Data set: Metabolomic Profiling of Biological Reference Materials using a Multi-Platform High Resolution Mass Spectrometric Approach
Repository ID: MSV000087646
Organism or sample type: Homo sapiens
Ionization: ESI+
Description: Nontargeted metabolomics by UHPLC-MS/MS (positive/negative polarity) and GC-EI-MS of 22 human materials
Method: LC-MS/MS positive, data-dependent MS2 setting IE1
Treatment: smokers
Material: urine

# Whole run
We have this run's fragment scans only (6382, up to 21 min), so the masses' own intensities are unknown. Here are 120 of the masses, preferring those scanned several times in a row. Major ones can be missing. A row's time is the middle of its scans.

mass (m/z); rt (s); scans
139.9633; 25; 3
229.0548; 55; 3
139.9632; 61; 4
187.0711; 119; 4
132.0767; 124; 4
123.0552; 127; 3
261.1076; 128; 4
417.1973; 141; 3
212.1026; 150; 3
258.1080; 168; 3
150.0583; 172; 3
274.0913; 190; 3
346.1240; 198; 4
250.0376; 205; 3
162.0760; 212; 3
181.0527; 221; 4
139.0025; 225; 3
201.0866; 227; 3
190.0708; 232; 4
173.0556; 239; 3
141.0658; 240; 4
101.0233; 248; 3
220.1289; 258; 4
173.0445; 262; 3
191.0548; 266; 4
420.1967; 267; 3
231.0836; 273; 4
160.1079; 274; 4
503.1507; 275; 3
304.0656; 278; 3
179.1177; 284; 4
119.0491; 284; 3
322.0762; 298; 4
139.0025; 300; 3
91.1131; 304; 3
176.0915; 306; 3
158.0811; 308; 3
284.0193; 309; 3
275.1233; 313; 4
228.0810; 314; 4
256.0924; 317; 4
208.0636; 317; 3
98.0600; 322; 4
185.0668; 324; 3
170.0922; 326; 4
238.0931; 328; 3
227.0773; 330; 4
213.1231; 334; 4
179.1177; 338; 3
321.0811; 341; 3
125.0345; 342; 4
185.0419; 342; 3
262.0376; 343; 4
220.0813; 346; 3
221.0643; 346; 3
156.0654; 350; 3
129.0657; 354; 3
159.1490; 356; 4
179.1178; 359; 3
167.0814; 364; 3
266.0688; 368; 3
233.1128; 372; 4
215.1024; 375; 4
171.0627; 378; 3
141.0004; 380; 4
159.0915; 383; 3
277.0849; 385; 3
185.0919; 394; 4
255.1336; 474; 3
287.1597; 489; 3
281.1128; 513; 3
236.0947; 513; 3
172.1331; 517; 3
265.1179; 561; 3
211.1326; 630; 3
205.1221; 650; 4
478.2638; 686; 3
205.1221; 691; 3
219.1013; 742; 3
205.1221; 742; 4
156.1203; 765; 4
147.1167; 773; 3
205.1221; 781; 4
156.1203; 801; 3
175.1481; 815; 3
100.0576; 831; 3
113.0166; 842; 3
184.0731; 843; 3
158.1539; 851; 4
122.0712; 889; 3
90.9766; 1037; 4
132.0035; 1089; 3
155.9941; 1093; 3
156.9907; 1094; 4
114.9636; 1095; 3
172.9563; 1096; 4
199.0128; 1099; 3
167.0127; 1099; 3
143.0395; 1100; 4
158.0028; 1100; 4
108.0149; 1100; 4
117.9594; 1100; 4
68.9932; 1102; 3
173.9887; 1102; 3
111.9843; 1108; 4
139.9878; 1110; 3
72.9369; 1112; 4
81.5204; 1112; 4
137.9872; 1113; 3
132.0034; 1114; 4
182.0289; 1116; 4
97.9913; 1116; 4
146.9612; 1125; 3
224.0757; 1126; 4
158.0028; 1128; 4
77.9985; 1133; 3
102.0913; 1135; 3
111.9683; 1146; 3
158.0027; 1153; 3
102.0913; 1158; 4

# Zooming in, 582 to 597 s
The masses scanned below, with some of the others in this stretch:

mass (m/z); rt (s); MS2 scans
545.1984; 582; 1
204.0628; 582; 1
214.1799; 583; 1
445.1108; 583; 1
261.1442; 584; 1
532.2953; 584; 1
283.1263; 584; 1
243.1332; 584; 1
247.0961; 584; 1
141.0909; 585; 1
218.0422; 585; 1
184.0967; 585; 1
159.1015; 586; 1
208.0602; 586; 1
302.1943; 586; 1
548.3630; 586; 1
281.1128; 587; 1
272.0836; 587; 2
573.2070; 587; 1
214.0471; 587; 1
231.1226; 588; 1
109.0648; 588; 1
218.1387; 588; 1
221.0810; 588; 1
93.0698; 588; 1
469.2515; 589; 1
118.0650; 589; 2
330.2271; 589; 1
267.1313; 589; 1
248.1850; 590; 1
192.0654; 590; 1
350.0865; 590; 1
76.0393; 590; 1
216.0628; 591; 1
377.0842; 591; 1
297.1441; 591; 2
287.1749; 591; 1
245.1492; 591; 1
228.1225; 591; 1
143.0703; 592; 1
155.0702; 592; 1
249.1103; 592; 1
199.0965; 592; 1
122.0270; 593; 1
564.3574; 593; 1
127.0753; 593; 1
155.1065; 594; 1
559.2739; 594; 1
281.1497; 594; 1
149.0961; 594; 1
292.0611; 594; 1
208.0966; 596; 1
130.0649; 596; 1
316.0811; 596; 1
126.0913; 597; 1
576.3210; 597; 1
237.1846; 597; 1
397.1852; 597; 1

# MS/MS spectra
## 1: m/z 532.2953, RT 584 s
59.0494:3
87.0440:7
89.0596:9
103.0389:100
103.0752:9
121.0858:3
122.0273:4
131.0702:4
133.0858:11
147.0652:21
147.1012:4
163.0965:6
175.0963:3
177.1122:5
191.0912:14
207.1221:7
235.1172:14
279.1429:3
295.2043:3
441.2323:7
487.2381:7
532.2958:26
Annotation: Likely formula C22H42O13 ([M+NH4]+, ion C22H46NO13+). Likely class: Carboxylic acids and derivatives.
Ranked candidates for C22H42O13 [M+NH4]+:
- COC(=O)CCOCCOCCOCCOCCOCCOCCOCCOCCOCC(=O)O: 21%
- O=CCOCCOCCOCCOCCOCCOCCOCCOCCOCCOCC(=O)O: 18%
- COC(=O)COCCOCCOCCOCCOCCOCCOCCOCCOCC(=O)OC: 6%
- CC(=O)OCCOCCOCCOCCOCCOCCOCCOCCOCCOCC(=O)O: 6%
- not listed: 49%
Peak assignments:
- m/z 87.0440 C4H7O2+
- m/z 89.0596 C4H9O2+
- m/z 103.0389 C4H7O3+
- m/z 103.0752 C5H11O2+
- m/z 131.0702 C6H11O3+
- m/z 133.0858 C6H13O3+
- m/z 147.0652 C6H11O4+
- m/z 147.1012 C7H15O3+
- m/z 163.0965 C7H15O4+
- m/z 177.1122 C8H17O4+
- m/z 191.0912 C8H15O5+
- m/z 207.1221 C9H19O5+
- m/z 235.1172 C10H19O6+
- m/z 441.2323 C19H37O11+
- m/z 487.2381 C20H39O13+
- m/z 532.2958 precursor

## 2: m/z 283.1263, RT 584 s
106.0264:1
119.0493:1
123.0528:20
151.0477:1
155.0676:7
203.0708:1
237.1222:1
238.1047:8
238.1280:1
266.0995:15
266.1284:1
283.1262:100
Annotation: Likely formula C11H20N2O5 ([M+Na]+, ion C11H20N2NaO5+). Likely class: Carboxylic acids and derivatives.
Ranked candidates for C11H20N2O5 [M+Na]+:
- NC(=O)CCC(NC(=O)CCCCCO)C(=O)O (in silico): 9%
- 5-amino-2-[(2-butoxyacetyl)amino]-5-oxopentanoic acid, CCCCOCC(=O)NC(CCC(N)=O)C(=O)O: 4%
- not listed: 87%
Peak assignments:
- m/z 106.0264 C4H5NNaO+
- m/z 119.0493 C8H7O+
- m/z 123.0528 C4H8N2NaO+
- m/z 151.0477 C5H8N2NaO2+
- m/z 155.0676 C6H12NaO3+
- m/z 238.1047 C10H17NNaO4+
- m/z 266.0995 C11H17NNaO5+
- m/z 283.1262 precursor

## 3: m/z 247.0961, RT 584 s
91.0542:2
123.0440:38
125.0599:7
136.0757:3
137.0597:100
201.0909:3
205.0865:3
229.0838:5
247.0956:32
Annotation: Likely formula C14H14O4 ([M+H]+, ion C14H15O4+).
Ranked candidates for C14H14O4 [M+H]+:
- 5-[2-(3,5-dihydroxyphenyl)ethyl]benzene-1,3-diol, Oc1cc(O)cc(CCc2cc(O)cc(O)c2)c1: 14%
- 4-[2-(3,5-dihydroxyphenyl)ethyl]benzene-1,3-diol, Oc1cc(O)cc(CCc2ccc(O)cc2O)c1: 10%
- Oc1cc(O)cc(CCc2ccc(O)c(O)c2)c1: 8%
- not listed: 68%
Peak assignments:
- m/z 123.0440 C7H7O2+
- m/z 125.0599 C7H9O2+
- m/z 137.0597 C8H9O2+
- m/z 247.0956 precursor

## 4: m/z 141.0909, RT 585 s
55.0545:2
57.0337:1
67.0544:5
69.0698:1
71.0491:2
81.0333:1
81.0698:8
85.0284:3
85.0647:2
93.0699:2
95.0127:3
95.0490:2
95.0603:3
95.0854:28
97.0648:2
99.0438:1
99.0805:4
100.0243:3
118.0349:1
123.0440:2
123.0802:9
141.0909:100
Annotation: The ion is C8H13O2+.
Peak assignments:
- m/z 55.0545 C4H7+
- m/z 57.0337 C3H5O+
- m/z 67.0544 C5H7+
- m/z 69.0698 C5H9+
- m/z 71.0491 C4H7O+
- m/z 81.0698 C6H9+
- m/z 85.0284 C4H5O2+
- m/z 85.0647 C5H9O+
- m/z 93.0699 C7H9+
- m/z 95.0490 C6H7O+
- m/z 95.0854 C7H11+
- m/z 97.0648 C6H9O+
- m/z 99.0438 C5H7O2+
- m/z 99.0805 C6H11O+
- m/z 123.0802 C8H11O+
- m/z 141.0909 precursor

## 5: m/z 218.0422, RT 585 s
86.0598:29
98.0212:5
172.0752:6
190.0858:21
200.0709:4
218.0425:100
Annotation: Tentative composition C9H9NNaO4+.

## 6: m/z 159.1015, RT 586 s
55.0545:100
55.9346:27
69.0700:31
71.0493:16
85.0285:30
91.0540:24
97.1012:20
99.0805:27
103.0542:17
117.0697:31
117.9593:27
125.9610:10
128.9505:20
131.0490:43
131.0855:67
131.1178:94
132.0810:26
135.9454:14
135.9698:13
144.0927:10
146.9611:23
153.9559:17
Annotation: Tentative composition C8H15O3+.

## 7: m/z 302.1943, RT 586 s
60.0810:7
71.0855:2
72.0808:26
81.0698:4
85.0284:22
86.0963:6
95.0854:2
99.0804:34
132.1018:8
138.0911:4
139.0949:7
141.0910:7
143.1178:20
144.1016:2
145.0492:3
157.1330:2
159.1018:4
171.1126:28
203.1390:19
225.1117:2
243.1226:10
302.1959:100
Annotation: Small ions: 143.1178 C7H15N2O+, 141.0910 C8H13O2+, 138.0911 C8H12NO+, 132.1018 C6H14NO2+, 99.0804 C6H11O+, 95.0854 C7H11+, 86.0963 C5H12N+, 85.0284 C4H5O2+, 81.0698 C6H9+, 72.0808 C4H10N+, 71.0855 C5H11+, 60.0810 C3H10N+.

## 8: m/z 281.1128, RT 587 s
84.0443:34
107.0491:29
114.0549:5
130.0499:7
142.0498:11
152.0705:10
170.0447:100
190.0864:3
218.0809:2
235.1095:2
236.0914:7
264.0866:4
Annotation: Likely formula C13H16N2O5 ([M+H]+, ion C13H17N2O5+). Likely class: Carboxylic acids and derivatives.
Ranked candidates for C13H16N2O5 [M+H]+:
- 5-amino-5-oxo-2-[(2-phenoxyacetyl)amino]pentanoic acid, NC(=O)CCC(NC(=O)COc1ccccc1)C(=O)O (in silico): 22%
- not listed: 78%
Peak assignments:
- m/z 84.0443 C4H6NO+
- m/z 107.0491 C7H7O+
- m/z 114.0549 C5H8NO2+
- m/z 130.0499 C5H8NO3+
- m/z 142.0498 C6H8NO3+
- m/z 152.0705 C8H10NO2+
- m/z 170.0447 C7H8NO4+
- m/z 236.0914 C12H14NO4+
- m/z 264.0866 C13H14NO5+

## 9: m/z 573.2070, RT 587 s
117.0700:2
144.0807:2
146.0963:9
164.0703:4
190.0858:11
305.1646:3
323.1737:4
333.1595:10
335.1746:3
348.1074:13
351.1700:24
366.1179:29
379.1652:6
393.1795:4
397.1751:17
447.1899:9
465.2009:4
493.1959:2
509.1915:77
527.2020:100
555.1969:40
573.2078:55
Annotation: [M+H]+ of C28H32N2O11; a weak lead is O=C(CN1C(=O)C(NC(CCc2ccccc2)C(=O)O)CCc2ccccc21)OC1OC(C(=O)O)C(O)C(O)C1O or something close to it. Likely class: Carboxylic acids and derivatives.
Ranked candidates for C28H32N2O11 [M+H]+:
- O=C(CN1C(=O)C(NC(CCc2ccccc2)C(=O)O)CCc2ccccc21)OC1OC(C(=O)O)C(O)C(O)C1O: 35%
- O=C(O)CN1C(=O)C(NC(CCc2ccccc2)C(=O)OC2OC(C(=O)O)C(O)C(O)C2O)CCc2ccccc21 (in silico): 3%
- not listed: 62%
Peak assignments:
- m/z 146.0963 C10H12N+
- m/z 190.0858 C11H12NO2+
- m/z 333.1595 C21H21N2O2+
- m/z 348.1074 C17H18NO7+
- m/z 351.1700 C21H23N2O3+
- m/z 366.1179 C17H20NO8+
- m/z 379.1652 C22H23N2O4+
- m/z 397.1751 C22H25N2O5+
- m/z 447.1899 C26H27N2O5+
- m/z 465.2009 C26H29N2O6+
- m/z 509.1915 C27H29N2O8+
- m/z 527.2020 C27H31N2O9+
- m/z 555.1969 C28H31N2O10+
- m/z 573.2078 precursor

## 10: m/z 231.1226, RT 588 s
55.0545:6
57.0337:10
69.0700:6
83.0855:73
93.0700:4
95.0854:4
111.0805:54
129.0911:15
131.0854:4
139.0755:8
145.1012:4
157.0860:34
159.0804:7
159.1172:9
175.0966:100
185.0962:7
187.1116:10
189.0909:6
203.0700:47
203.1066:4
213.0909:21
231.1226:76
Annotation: The ion is C11H19O5+.
Ranked candidates for C11H18O5 [M+H]+:
- 8-(oxiran-2-ylmethoxy)-8-oxooctanoic acid, O=C(O)CCCCCCC(=O)OCC1CO1: 26%
- not listed: 74%
Peak assignments:
- m/z 55.0545 C4H7+
- m/z 57.0337 C3H5O+
- m/z 69.0700 C5H9+
- m/z 83.0855 C6H11+
- m/z 93.0700 C7H9+
- m/z 95.0854 C7H11+
- m/z 111.0805 C7H11O+
- m/z 129.0911 C7H13O2+
- m/z 139.0755 C8H11O2+
- m/z 157.0860 C8H13O3+
- m/z 159.0804 C11H11O+
- m/z 175.0966 C8H15O4+
- m/z 231.1226 precursor

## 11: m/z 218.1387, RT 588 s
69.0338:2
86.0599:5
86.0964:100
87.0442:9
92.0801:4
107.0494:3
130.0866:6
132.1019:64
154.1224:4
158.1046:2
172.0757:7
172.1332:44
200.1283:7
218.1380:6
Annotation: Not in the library, but it fragments like 3-hydroxybutyroyl 2-aminopentanoic acid (CCCC(NC(=O)CC(C)O)C(=O)O) offset by +14.0157 = +CH2. 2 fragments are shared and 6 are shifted. So [M+H]+ of C10H19NO4. Reads as one more CH2 (methylated form or homolog).
Peak assignments:
- m/z 69.0338 C4H5O+
- m/z 86.0964 C5H12N+
- m/z 87.0442 C4H7O2+
- m/z 130.0866 C6H12NO2+
- m/z 132.1019 C6H14NO2+
- m/z 154.1224 C9H16NO+
- m/z 172.1332 C9H18NO2+
- m/z 200.1283 C10H18NO3+
- m/z 218.1380 precursor

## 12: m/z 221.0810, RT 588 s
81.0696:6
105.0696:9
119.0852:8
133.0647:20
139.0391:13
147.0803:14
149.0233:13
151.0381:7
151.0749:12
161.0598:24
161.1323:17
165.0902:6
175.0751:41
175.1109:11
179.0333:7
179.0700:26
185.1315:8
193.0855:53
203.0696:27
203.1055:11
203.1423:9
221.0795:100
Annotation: The ion is C12H13O4+.
Peak assignments:
- m/z 81.0696 C6H9+
- m/z 105.0696 C8H9+
- m/z 119.0852 C9H11+
- m/z 133.0647 C9H9O+
- m/z 139.0391 C7H7O3+
- m/z 147.0803 C10H11O+
- m/z 149.0233 C8H5O3+
- m/z 151.0381 C8H7O3+
- m/z 151.0749 C9H11O2+
- m/z 161.0598 C10H9O2+
- m/z 165.0902 C10H13O2+
- m/z 175.0751 C11H11O2+
- m/z 179.0333 C9H7O4+
- m/z 179.0700 C10H11O3+
- m/z 193.0855 C11H13O3+
- m/z 203.0696 C12H11O3+
- m/z 221.0795 precursor

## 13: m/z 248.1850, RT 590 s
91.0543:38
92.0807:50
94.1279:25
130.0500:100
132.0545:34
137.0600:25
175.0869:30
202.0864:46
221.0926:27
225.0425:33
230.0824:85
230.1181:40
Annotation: Tentative composition C12H26NO4+. Another ion of the same compound would help confirm this.

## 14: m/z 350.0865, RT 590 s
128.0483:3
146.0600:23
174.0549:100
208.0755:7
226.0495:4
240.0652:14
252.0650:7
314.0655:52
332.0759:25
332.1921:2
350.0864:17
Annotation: The ion is C16H16NO8+.
Peak assignments:
- m/z 146.0600 C9H8NO+
- m/z 174.0549 C10H8NO2+
- m/z 208.0755 C14H10NO+
- m/z 240.0652 C14H10NO3+
- m/z 252.0650 C15H10NO3+
- m/z 314.0655 C16H12NO6+
- m/z 332.0759 C16H14NO7+
- m/z 350.0864 precursor

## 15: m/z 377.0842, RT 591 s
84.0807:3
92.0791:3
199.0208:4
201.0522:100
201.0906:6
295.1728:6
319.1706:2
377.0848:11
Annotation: Tentative composition C16H18NaO9+.
Peak assignments:
- m/z 199.0208 C6H8NaO6+
- m/z 201.0522 C10H10NaO3+
- m/z 201.0906 C13H13O2+
- m/z 377.0848 precursor

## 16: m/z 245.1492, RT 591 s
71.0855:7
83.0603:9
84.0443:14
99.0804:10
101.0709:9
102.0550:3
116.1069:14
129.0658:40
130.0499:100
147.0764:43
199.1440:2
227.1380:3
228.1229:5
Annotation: Level 2: C11H20N2O4 | [M+H]+ | CCCCCC(=O)NC(CCC(N)=O)C(=O)O.
Peak assignments:
- m/z 71.0855 C5H11+ from *CCCCC
- m/z 83.0603 C4H7N2+
- m/z 84.0443 C4H6NO+
- m/z 99.0804 C6H11O+ from *C(=O)CCCCC
- m/z 101.0709 C4H9N2O+
- m/z 102.0550 C4H8NO2+
- m/z 116.1069 C6H14NO+ from *NC(=O)CCCCC
- m/z 129.0658 C5H9N2O2+
- m/z 130.0499 C5H8NO3+ from *C(CCC(N)=O)C(=O)O
- m/z 147.0764 C5H11N2O3+ from *NC(CCC(N)=O)C(=O)O
- m/z 199.1440 C10H19N2O2+
- m/z 227.1380 C11H19N2O3+
- m/z 228.1229 C11H18NO4+

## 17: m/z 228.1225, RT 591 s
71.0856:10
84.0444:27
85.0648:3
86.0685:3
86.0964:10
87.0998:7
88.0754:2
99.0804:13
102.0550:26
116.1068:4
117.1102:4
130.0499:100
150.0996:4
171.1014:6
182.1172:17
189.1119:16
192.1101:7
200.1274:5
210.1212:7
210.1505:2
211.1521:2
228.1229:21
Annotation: Elutes with scan 16, and together they fit one molecule, C11H20N2O4, as [M+H]+ there and [M+H-NH3]+ here. That would make the ion C11H18NO4+.
Peak assignments:
- m/z 71.0856 C5H11+
- m/z 84.0444 C4H6NO+
- m/z 86.0964 C5H12N+
- m/z 99.0804 C6H11O+
- m/z 102.0550 C4H8NO2+
- m/z 116.1068 C6H14NO+
- m/z 130.0499 C5H8NO3+
- m/z 171.1014 C9H15O3+
- m/z 182.1172 C10H16NO2+
- m/z 189.1119 C9H17O4+
- m/z 200.1274 C10H18NO3+
- m/z 228.1229 precursor

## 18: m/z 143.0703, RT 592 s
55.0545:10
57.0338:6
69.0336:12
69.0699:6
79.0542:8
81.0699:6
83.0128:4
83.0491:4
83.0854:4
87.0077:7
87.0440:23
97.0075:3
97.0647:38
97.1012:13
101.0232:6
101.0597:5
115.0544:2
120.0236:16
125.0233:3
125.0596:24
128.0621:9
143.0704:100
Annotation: The ion is C7H11O3+.
Peak assignments:
- m/z 55.0545 C4H7+
- m/z 57.0338 C3H5O+
- m/z 69.0336 C4H5O+
- m/z 69.0699 C5H9+
- m/z 79.0542 C6H7+
- m/z 81.0699 C6H9+
- m/z 83.0128 C4H3O2+
- m/z 83.0491 C5H7O+
- m/z 87.0077 C3H3O3+
- m/z 87.0440 C4H7O2+
- m/z 97.0647 C6H9O+
- m/z 101.0232 C4H5O3+
- m/z 101.0597 C5H9O2+
- m/z 125.0596 C7H9O2+
- m/z 143.0704 precursor

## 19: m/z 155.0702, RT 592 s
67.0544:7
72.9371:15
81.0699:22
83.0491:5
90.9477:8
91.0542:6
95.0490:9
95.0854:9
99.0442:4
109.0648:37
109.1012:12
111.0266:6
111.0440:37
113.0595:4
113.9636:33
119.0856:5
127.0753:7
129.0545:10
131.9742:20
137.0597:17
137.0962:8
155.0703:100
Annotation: The ion is C8H11O3+.
Peak assignments:
- m/z 67.0544 C5H7+
- m/z 81.0699 C6H9+
- m/z 83.0491 C5H7O+
- m/z 91.0542 C7H7+
- m/z 95.0490 C6H7O+
- m/z 99.0442 C5H7O2+
- m/z 109.0648 C7H9O+
- m/z 111.0440 C6H7O2+
- m/z 113.0595 C6H9O2+
- m/z 127.0753 C7H11O2+
- m/z 129.0545 C6H9O3+
- m/z 137.0597 C8H9O2+
- m/z 155.0703 precursor

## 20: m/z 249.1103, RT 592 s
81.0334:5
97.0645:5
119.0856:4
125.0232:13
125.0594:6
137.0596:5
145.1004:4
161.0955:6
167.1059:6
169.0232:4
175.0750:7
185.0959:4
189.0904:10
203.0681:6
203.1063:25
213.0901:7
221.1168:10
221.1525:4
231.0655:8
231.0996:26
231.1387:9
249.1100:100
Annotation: Tentative composition C12H18NaO4+. Another ion of the same compound would help confirm this.
Peak assignments:
- m/z 81.0334 C5H5O+
- m/z 97.0645 C6H9O+
- m/z 119.0856 C9H11+
- m/z 125.0232 C6H5O3+
- m/z 125.0594 C7H9O2+
- m/z 137.0596 C8H9O2+
- m/z 145.1004 C11H13+
- m/z 161.0955 C11H13O+
- m/z 167.1059 C10H15O2+
- m/z 175.0750 C11H11O2+
- m/z 189.0904 C12H13O2+
- m/z 203.0681 C10H12NaO3+
- m/z 231.0996 C12H16NaO3+
- m/z 249.1100 precursor

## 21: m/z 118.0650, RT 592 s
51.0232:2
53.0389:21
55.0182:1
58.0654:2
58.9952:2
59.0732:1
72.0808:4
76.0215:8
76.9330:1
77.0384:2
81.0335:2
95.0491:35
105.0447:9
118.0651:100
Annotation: The ion is C8H8N+.

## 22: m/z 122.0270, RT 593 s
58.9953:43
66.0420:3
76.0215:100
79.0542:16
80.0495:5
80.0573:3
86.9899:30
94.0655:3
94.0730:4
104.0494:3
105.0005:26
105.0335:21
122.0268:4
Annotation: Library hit: Cysteine; C3H7NO2S; [M+H]+; O=C(O)C(N)CS. A positional isomer or stereoisomer could give the same spectrum.
Peak assignments:
- m/z 58.9953 C2H3S+
- m/z 76.0215 C2H6NS+
- m/z 86.9899 C3H3OS+
- m/z 105.0005 C3H5O2S+
- m/z 122.0268 precursor

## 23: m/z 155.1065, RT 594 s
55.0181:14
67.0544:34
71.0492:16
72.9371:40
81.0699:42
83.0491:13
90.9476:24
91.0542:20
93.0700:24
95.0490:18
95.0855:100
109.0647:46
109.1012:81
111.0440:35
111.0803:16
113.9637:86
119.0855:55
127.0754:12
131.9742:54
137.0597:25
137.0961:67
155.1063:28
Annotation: The ion is C9H15O2+.
Peak assignments:
- m/z 55.0181 C3H3O+
- m/z 67.0544 C5H7+
- m/z 71.0492 C4H7O+
- m/z 81.0699 C6H9+
- m/z 83.0491 C5H7O+
- m/z 91.0542 C7H7+
- m/z 93.0700 C7H9+
- m/z 95.0490 C6H7O+
- m/z 95.0855 C7H11+
- m/z 109.0647 C7H9O+
- m/z 109.1012 C8H13+
- m/z 111.0440 C6H7O2+
- m/z 111.0803 C7H11O+
- m/z 119.0855 C9H11+
- m/z 127.0754 C7H11O2+
- m/z 137.0961 C9H13O+
- m/z 155.1063 precursor

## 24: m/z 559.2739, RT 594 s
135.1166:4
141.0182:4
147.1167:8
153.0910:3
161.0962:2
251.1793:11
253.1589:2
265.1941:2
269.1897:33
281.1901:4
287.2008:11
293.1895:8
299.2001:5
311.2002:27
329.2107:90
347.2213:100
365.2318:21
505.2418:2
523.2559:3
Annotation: Likely formula C27H42O12 ([M+H]+, ion C27H43O12+). Likely class: Steroids and steroid derivatives.
Peak assignments:
- m/z 147.1167 C11H15+
- m/z 251.1793 C19H23+
- m/z 269.1897 C19H25O+
- m/z 281.1901 C20H25O+
- m/z 287.2008 C19H27O2+
- m/z 293.1895 C21H25O+
- m/z 299.2001 C20H27O2+
- m/z 329.2107 C21H29O3+
- m/z 347.2213 C21H31O4+
- m/z 365.2318 C21H33O5+

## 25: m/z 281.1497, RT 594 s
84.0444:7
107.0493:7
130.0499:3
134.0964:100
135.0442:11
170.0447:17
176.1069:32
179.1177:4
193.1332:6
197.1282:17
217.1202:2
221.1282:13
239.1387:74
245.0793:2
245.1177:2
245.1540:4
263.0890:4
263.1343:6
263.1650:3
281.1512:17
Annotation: The ion is C14H21N2O4+.
Ranked candidates for C14H20N2O4 [M+H]+:
- CC(=O)NC(CCCCn1c(C)ccc1C=O)C(=O)O (in silico): 14%
- CC(=O)NC1C=CC(CCC(NC(C)=O)C(=O)O)C=C1: 9%
- CC(=O)NC(CCCCn1cccc1C(C)=O)C(=O)O (in silico): 4%
- not listed: 73%
Peak assignments:
- m/z 84.0444 C4H6NO+
- m/z 107.0493 C7H7O+
- m/z 134.0964 C9H12N+
- m/z 135.0442 C8H7O2+
- m/z 170.0447 C7H8NO4+
- m/z 176.1069 C11H14NO+
- m/z 179.1177 C10H15N2O+
- m/z 193.1332 C11H17N2O+
- m/z 197.1282 C10H17N2O2+
- m/z 221.1282 C12H17N2O2+
- m/z 239.1387 C12H19N2O3+
- m/z 281.1512 precursor

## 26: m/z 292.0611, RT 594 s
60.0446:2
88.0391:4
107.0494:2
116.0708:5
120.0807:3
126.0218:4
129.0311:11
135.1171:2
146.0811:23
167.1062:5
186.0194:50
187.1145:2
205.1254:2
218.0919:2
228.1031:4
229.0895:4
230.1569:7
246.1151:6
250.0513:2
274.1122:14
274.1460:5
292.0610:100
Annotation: Likely formula C12H15NO4S ([M+Na]+, ion C12H15NNaO4S+). Likely class: Carboxylic acids and derivatives.
Ranked candidates for C12H15NO4S [M+Na]+:
- CC(=O)NC(CSCc1ccc(O)cc1)C(=O)O: 20%
- CC(=O)NC(CSCc1ccccc1O)C(=O)O (in silico): 9%
- not listed: 71%
Peak assignments:
- m/z 60.0446 C2H6NO+
- m/z 88.0391 C3H6NO2+
- m/z 107.0494 C7H7O+
- m/z 116.0708 C5H10NO2+
- m/z 120.0807 C8H10N+
- m/z 126.0218 C2H8NO3S+
- m/z 129.0311 C7H6NaO+
- m/z 146.0811 C6H12NO3+
- m/z 167.1062 C10H15O2+
- m/z 186.0194 C5H9NNaO3S+
- m/z 250.0513 C10H13NNaO3S+
- m/z 292.0610 precursor

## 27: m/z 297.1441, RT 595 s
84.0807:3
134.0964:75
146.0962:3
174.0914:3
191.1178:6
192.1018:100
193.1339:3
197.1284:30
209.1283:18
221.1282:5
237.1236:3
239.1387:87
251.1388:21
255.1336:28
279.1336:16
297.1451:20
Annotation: Likely formula C14H20N2O5 ([M+H]+, ion C14H21N2O5+). Likely class: Carboxylic acids and derivatives.
Ranked candidates for C14H20N2O5 [M+H]+:
- CC(=O)NC(CCCCn1cccc1C(=O)CO)C(=O)O (in silico): 11%
- CC(=O)NC(CCCCn1c(C=O)ccc1CO)C(=O)O (in silico): 3%
- not listed: 86%
Peak assignments:
- m/z 134.0964 C9H12N+
- m/z 191.1178 C11H15N2O+
- m/z 192.1018 C11H14NO2+
- m/z 197.1284 C10H17N2O2+
- m/z 209.1283 C11H17N2O2+
- m/z 221.1282 C12H17N2O2+
- m/z 239.1387 C12H19N2O3+
- m/z 251.1388 C13H19N2O3+
- m/z 255.1336 C12H19N2O4+
- m/z 279.1336 C14H19N2O4+
- m/z 297.1451 precursor

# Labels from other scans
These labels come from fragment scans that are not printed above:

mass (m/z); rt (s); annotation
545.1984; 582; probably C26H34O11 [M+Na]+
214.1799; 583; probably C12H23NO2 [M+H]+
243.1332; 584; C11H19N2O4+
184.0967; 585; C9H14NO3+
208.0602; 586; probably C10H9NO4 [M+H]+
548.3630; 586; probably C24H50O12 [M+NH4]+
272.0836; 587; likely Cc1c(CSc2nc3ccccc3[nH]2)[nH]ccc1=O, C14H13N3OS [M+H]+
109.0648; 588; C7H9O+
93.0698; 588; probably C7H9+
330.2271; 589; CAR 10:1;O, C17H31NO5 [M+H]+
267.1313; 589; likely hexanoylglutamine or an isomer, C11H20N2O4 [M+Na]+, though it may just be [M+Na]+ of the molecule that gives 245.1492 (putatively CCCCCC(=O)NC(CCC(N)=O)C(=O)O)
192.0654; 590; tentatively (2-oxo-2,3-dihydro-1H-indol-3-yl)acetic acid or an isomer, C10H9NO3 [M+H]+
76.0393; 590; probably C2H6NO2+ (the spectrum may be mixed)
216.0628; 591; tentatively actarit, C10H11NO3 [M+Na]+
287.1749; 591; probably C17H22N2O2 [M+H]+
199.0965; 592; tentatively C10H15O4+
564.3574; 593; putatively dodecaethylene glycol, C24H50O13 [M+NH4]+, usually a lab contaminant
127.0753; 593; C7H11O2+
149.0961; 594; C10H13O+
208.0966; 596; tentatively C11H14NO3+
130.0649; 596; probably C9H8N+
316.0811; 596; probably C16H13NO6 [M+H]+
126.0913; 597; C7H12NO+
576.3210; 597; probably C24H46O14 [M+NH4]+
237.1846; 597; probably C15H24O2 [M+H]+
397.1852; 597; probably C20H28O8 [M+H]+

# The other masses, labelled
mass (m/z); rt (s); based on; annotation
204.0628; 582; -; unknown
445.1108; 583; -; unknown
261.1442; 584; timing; probably [M+H]+ of the molecule that gives 283.1263 (C11H20N2O5)
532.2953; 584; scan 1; probably C22H42O13 [M+NH4]+
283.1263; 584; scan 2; probably C11H20N2O5 [M+Na]+
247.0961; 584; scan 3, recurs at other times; probably C14H14O4 [M+H]+ (perhaps background, or a peak's tail)
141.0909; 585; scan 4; C8H13O2+
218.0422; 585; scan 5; tentatively C9H9NNaO4+
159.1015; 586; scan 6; tentatively C8H15O3+
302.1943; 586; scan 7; unknown
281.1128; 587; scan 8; probably C13H16N2O5 [M+H]+
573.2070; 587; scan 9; tentatively O=C(CN1C(=O)C(NC(CCc2ccccc2)C(=O)O)CCc2ccccc21)OC1OC(C(=O)O)C(O)C(O)C1O or an isomer, C28H32N2O11 [M+H]+
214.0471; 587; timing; probably [M+Na]+ of the molecule that gives 192.0654 (tentatively (2-oxo-2,3-dihydro-1H-indol-3-yl)acetic acid or an isomer)
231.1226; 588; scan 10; C11H19O5+
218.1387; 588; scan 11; probably C10H19NO4 [M+H]+
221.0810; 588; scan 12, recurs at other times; C12H13O4+ (perhaps background, or a peak's tail)
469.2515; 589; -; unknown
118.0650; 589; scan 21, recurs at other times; probably C8H8N+ (perhaps background, or a peak's tail)
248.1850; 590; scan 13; tentatively C12H26NO4+
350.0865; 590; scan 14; C16H16NO8+
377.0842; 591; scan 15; tentatively C16H18NaO9+
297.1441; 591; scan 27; probably C14H20N2O5 [M+H]+
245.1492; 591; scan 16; putatively CCCCCC(=O)NC(CCC(N)=O)C(=O)O, C11H20N2O4 [M+H]+
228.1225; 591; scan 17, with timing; probably [M+H-NH3]+ of the molecule that gives 245.1492 (putatively CCCCCC(=O)NC(CCC(N)=O)C(=O)O)
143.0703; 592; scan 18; C7H11O3+
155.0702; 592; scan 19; C8H11O3+
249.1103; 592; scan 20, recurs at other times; tentatively C12H18NaO4+ (perhaps background, or a peak's tail)
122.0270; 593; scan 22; putatively Cysteine, C3H7NO2S [M+H]+
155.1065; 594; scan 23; C9H15O2+
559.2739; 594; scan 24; probably C27H42O12 [M+H]+
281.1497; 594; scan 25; C14H21N2O4+
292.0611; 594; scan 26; probably C12H15NO4S [M+Na]+

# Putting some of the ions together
- At 584 s, 2 masses probably come from one molecule, C11H20N2O5: 283.1263 [M+Na]+ and 261.1442 [M+H]+.
- At 590 s, 2 masses probably come from one molecule, tentatively (2-oxo-2,3-dihydro-1H-indol-3-yl)acetic acid or an isomer (C10H9NO3): 192.0654 [M+H]+ and 214.0471 [M+Na]+.
- At 591 s, 2 masses probably come from one molecule, putatively CCCCCC(=O)NC(CCC(N)=O)C(=O)O (C11H20N2O4): 245.1492 [M+H]+ and 228.1225 [M+H-NH3]+.